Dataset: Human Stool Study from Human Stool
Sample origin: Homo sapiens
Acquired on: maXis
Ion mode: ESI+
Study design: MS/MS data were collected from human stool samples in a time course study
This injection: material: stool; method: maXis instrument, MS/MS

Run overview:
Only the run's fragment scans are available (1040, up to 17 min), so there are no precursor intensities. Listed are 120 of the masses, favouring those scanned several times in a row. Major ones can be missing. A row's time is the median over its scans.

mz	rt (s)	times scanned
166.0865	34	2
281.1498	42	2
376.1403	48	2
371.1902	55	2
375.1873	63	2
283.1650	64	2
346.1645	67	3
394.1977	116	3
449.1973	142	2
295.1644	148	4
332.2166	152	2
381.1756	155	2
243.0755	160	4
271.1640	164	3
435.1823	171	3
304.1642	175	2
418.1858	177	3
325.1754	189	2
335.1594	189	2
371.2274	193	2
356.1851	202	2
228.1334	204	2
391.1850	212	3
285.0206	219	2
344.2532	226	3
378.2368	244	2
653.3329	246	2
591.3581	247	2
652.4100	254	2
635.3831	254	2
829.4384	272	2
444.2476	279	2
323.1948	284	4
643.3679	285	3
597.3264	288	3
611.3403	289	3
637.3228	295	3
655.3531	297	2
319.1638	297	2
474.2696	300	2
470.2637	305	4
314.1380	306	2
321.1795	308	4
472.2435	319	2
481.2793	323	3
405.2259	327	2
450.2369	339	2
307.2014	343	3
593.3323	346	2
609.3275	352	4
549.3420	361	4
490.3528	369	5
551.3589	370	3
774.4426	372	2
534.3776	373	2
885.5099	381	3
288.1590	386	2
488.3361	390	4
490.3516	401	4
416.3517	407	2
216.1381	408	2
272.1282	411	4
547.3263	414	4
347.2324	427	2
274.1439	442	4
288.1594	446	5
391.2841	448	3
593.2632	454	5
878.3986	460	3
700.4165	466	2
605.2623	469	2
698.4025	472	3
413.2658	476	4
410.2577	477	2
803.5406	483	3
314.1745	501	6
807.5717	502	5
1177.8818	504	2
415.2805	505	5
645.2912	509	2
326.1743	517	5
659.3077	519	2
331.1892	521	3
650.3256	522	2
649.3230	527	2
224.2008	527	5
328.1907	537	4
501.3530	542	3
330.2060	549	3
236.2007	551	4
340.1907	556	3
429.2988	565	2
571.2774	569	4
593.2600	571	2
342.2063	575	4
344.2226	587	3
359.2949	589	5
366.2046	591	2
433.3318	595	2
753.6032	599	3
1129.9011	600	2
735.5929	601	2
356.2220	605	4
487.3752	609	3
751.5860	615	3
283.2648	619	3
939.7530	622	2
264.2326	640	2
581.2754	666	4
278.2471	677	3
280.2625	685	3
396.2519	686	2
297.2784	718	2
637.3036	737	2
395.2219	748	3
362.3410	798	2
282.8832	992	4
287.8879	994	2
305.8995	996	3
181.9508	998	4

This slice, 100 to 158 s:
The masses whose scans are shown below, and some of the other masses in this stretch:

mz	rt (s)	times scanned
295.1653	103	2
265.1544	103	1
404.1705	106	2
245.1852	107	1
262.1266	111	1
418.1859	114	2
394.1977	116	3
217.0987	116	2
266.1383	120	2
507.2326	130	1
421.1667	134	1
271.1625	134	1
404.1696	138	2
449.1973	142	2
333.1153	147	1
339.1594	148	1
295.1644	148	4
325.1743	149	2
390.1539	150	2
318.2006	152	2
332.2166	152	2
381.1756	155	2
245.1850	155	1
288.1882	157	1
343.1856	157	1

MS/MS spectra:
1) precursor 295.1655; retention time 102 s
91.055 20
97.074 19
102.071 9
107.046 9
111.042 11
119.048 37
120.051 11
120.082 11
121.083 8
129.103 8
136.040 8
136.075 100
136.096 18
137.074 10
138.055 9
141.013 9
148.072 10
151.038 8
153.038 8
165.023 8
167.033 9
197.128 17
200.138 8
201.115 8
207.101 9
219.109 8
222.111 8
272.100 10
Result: Tentatively Ile-Tyr, CCC(C)C(N)C(=O)NC(Cc1ccc(O)cc1)C(=O)O or a related isomer (C15H22N2O4, [M+H]+).
Assigned peaks:
91.055 = C7H7+
107.046 = C2H7N2O3+
119.048 = C8H7O+
129.103 = C6H13N2O+
136.040 = C7H6NO2+
136.075 = C8H10NO+
136.096 = C5H14NO3+
138.055 = C7H8NO2+
151.038 = C8H7O3+
167.033 = C8H7O4+
197.128 = C10H17N2O2+ loss of C5H6O2
207.101 = C12H15O3+ loss of C3H8N2O
222.111 = C12H16NO3+ loss of C3H7NO

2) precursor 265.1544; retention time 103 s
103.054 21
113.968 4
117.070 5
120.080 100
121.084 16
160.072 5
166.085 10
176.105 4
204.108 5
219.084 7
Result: C14H21N2O3+; most likely C14H20N2O3 as [M+H]+. No structure assigned.
Assigned peaks:
103.054 = C8H7+
117.070 = C9H9+
120.080 = C8H10N+
166.085 = C9H12NO2+ loss of C5H9NO
Structure candidates for C14H20N2O3 [M+H]+, most likely first:
20% 2-(butylcarbamoylamino)-3-phenylpropanoic acid, CCCCNC(=O)NC(Cc1ccccc1)C(=O)O
5% 2-(butan-2-ylcarbamoylamino)-3-phenylpropanoic acid, CCC(C)NC(=O)NC(Cc1ccccc1)C(=O)O
3% Phenylalanylvaline, CC(C)C(NC(=O)C(N)Cc1ccccc1)C(=O)O
72% other

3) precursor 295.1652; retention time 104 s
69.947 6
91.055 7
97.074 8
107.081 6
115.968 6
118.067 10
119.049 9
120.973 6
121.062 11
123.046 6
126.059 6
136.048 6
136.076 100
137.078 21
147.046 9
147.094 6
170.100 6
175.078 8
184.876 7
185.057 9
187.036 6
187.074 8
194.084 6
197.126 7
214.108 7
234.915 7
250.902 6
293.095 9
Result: C15H23N2O4+; most likely C15H22N2O4 as [M+H]+. No structure assigned.
Assigned peaks:
91.055 = C7H7+
107.081 = C3H11N2O2+
119.049 = C8H7O+
136.076 = C8H10NO+
185.057 = C7H9N2O4+
187.074 = C12H11O2+
214.108 = C10H16NO4+ loss of C5H7N

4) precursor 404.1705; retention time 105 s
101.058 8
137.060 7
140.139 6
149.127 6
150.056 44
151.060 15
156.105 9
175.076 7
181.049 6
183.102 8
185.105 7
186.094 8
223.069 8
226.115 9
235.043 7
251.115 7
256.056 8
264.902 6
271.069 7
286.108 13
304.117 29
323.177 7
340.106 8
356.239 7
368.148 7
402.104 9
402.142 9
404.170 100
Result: Best ion formula, uncertain: C21H26NO7+.

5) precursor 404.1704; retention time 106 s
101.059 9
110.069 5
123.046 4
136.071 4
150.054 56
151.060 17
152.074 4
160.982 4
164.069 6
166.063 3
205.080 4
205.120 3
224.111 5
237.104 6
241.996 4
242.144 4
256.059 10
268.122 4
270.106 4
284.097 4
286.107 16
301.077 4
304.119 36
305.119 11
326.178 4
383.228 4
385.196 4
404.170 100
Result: Best ion formula, uncertain: C21H26NO7+. This scan alone may not settle the call.
Assigned peaks:
101.059 = C5H9O2+
150.054 = C8H8NO2+
164.069 = C9H10NO2+
256.059 = C14H10NO4+
286.107 = C16H16NO4+
304.119 = C16H18NO5+
305.119 = C20H17O3+
404.170 = precursor

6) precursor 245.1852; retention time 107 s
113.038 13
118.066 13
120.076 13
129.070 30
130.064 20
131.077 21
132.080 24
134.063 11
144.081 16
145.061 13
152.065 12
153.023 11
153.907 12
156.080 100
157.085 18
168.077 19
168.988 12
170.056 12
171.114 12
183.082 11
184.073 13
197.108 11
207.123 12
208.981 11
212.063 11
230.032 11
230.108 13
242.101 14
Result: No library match. Formula: undetermined.

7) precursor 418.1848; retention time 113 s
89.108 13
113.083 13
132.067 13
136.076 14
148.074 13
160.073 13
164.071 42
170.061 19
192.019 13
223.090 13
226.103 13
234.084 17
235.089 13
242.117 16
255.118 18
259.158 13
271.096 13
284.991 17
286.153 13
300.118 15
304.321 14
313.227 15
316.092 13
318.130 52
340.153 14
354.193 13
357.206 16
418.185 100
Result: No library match. Formula: undetermined. Fragments with one fitting formula: 136.076 C8H10NO+, 89.108 C4H13N2+. Commonly read as 136.076 (tyrosine immonium), though other structures fit.

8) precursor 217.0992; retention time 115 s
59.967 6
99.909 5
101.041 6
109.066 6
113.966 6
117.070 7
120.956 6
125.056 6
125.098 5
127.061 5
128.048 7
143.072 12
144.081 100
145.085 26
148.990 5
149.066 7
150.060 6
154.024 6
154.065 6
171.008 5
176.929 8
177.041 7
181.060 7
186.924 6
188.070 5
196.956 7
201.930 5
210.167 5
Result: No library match. Formula: undetermined. Fragments with one fitting formula: 144.081 C10H10N+, 117.070 C9H9+, 109.066 C7H9O+.

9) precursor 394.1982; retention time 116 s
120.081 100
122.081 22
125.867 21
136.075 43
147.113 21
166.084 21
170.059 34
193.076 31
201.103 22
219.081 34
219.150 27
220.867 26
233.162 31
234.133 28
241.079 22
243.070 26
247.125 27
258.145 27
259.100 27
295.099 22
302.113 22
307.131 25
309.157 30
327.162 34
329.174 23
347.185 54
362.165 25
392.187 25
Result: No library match. Formula: undetermined. Fragments with one fitting formula: 122.081 C4H12NO3+, 120.081 C8H10N+. Commonly read as 120.081 (phenylalanine immonium), though other structures fit.

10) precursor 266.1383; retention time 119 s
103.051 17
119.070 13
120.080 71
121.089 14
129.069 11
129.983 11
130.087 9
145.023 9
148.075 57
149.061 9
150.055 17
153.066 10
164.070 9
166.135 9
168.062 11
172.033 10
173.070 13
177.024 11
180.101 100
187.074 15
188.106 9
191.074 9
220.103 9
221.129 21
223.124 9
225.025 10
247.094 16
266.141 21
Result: The ion is C14H20NO4+.
Assigned peaks:
119.070 = C5H11O3+
120.080 = C8H10N+
121.089 = C8H11N+•
129.069 = C10H9+
148.075 = C9H10NO+
149.061 = C9H9O2+
150.055 = C8H8NO2+
164.070 = C9H10NO2+
180.101 = C10H14NO2+ loss of C4H6O2
187.074 = C12H11O2+
188.106 = C12H14NO+ loss of C2H6O3
266.141 = precursor

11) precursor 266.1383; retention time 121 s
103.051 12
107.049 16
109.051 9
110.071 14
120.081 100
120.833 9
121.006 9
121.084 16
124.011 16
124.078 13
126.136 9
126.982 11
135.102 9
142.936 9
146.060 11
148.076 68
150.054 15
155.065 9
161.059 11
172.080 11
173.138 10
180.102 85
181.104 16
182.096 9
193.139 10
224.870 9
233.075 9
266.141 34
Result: The ion is C14H20NO4+.
Assigned peaks:
107.049 = C7H7O+
120.081 = C8H10N+
135.102 = C6H15O3+
146.060 = C9H8NO+
148.076 = C9H10NO+
150.054 = C8H8NO2+
161.059 = C10H9O2+
180.102 = C10H14NO2+ loss of C4H6O2
182.096 = C13H12N+
266.141 = precursor

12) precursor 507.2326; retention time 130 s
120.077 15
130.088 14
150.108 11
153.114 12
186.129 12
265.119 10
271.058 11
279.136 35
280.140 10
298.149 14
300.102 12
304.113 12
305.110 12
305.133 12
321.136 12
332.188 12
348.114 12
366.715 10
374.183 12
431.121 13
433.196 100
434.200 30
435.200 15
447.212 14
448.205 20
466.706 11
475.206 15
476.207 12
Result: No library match. Formula: undetermined. Mass differences fit CH4O to 475.206, C2H4O2 to 447.212.

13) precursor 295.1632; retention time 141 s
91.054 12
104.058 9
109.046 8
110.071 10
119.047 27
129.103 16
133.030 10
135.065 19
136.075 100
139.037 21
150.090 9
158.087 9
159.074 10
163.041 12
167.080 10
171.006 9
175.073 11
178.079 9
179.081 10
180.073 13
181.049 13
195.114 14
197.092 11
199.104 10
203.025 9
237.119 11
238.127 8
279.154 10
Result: C15H23N2O4+; most likely C15H22N2O4 as [M+H]+. No structure assigned. This scan alone may not settle the call.
Assigned peaks:
91.054 = C7H7+
135.065 = C5H11O4+
136.075 = C8H10NO+
150.090 = C9H12NO+
167.080 = C8H11N2O2+
179.081 = C9H11N2O2+
181.049 = C9H9O4+
197.092 = C9H13N2O3+ loss of C6H10O

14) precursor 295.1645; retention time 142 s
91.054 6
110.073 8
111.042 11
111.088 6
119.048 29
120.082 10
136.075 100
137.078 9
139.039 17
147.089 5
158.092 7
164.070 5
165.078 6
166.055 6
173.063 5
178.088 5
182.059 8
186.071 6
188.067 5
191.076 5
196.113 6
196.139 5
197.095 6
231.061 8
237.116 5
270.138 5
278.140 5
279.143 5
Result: Tentatively H-Tyr-Ile-OH, CCC(C)C(NC(=O)C(N)Cc1ccc(O)cc1)C(=O)O or a related isomer (C15H22N2O4, [M+H]+).
Assigned peaks:
91.054 = C7H7+
119.048 = C8H7O+
136.075 = C8H10NO+
139.039 = C7H7O3+
164.070 = C9H10NO2+
182.059 = C12H8NO+
196.113 = C14H14N+
197.095 = C14H13O+
278.140 = C15H20NO4+ loss of NH3
Structure candidates for C15H22N2O4 [M+H]+, most likely first:
9% H-Tyr-Ile-OH, CCC(C)C(NC(=O)C(N)Cc1ccc(O)cc1)C(=O)O
6% H-Tyr-Leu-OH, CC(C)CC(NC(=O)C(N)Cc1ccc(O)cc1)C(=O)O
4% H-Leu-Tyr-OH, CC(C)CC(N)C(=O)NC(Cc1ccc(O)cc1)C(=O)O
81% other

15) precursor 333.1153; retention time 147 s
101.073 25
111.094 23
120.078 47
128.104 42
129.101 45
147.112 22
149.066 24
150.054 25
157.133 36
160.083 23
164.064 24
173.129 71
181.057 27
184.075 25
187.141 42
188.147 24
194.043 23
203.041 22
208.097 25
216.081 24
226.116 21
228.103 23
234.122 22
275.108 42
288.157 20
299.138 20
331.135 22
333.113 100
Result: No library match. Formula: undetermined. Fragments with one fitting formula: 147.112 C6H15N2O2+.

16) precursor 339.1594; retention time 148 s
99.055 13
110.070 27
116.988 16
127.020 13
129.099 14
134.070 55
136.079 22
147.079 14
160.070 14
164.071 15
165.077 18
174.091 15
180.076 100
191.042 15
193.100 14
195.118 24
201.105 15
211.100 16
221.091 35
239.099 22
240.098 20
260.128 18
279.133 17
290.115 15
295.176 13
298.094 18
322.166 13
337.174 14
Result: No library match. Formula: undetermined. Mass differences fit C6H10O4 to 193.100, C8H13NO5 to 136.079.

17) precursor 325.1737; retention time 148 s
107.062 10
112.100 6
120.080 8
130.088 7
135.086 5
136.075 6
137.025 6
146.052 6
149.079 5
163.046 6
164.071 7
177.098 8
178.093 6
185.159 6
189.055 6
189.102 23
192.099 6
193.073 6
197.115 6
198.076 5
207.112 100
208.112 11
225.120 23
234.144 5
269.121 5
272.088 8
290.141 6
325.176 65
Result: Best ion formula, uncertain: C16H25N2O5+. This scan alone may not settle the call.
Assigned peaks:
120.080 = C8H10N+
136.075 = C8H10NO+
149.079 = C6H13O4+
164.071 = C9H10NO2+
189.102 = C11H13N2O+
198.076 = C9H12NO4+
207.112 = C11H15N2O2+
208.112 = C15H14N+
325.176 = precursor

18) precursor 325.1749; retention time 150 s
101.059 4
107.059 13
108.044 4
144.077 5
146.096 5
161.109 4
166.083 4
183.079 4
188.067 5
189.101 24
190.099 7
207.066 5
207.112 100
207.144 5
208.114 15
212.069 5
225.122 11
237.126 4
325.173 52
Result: Best ion formula, uncertain: C16H25N2O5+. This scan alone may not settle the call.
Assigned peaks:
101.059 = C5H9O2+
107.059 = C6H7N2+
108.044 = C6H6NO+
146.096 = C10H12N+
183.079 = C13H11O+
189.101 = C11H13N2O+
207.066 = C11H11O4+
207.112 = C11H15N2O2+
212.069 = C13H10NO2+
225.122 = C11H17N2O3+
325.173 = precursor

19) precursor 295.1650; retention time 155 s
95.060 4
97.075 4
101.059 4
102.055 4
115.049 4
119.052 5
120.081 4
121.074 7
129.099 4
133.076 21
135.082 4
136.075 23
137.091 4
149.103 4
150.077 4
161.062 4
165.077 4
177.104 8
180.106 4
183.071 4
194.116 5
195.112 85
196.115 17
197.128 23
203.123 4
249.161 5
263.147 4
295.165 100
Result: The ion is C15H23N2O4+.
Assigned peaks:
95.060 = C5H7N2+
97.075 = C5H9N2+
101.059 = C5H9O2+
102.055 = C4H8NO2+
115.049 = C4H7N2O2+
120.081 = C8H10N+
133.076 = C8H9N2+
136.075 = C8H10NO+
137.091 = C4H13N2O3+
194.116 = C11H16NO2+
195.112 = C10H15N2O2+
197.128 = C10H17N2O2+ loss of C5H6O2
249.161 = C14H21N2O2+ loss of CH2O2
295.165 = precursor

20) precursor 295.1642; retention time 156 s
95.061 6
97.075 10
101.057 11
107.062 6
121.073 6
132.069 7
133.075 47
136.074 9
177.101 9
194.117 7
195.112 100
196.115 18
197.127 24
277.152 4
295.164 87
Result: [M+H]+ of C15H22N2O4; probably H-Tyr-Leu-OH, CC(C)CC(NC(=O)C(N)Cc1ccc(O)cc1)C(=O)O or a near isomer. This scan alone may not settle the call.
Assigned peaks:
95.061 = C5H7N2+
97.075 = C5H9N2+
133.075 = C8H9N2+
177.101 = C10H13N2O+
194.117 = C11H16NO2+
195.112 = C10H15N2O2+
197.127 = C10H17N2O2+ loss of C5H6O2
295.164 = precursor

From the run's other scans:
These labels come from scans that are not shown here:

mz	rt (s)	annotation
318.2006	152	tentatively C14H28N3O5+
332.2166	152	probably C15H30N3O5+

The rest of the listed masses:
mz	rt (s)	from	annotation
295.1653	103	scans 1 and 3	tentatively Ile-Tyr or an isomer, C15H22N2O4 [M+H]+
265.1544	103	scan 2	probably C14H20N2O3 [M+H]+
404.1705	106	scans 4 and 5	tentatively C21H26NO7+
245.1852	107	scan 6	unlabelled
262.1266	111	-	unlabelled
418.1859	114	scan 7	unlabelled
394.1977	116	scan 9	unlabelled
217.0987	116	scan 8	unlabelled
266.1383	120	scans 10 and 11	C14H20NO4+
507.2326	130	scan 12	unlabelled
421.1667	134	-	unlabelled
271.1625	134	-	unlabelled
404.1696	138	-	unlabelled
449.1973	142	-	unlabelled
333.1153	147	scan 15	unlabelled
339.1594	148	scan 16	unlabelled
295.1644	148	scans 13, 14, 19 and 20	likely H-Tyr-Leu-OH or an isomer, C15H22N2O4 [M+H]+
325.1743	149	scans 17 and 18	tentatively C16H25N2O5+
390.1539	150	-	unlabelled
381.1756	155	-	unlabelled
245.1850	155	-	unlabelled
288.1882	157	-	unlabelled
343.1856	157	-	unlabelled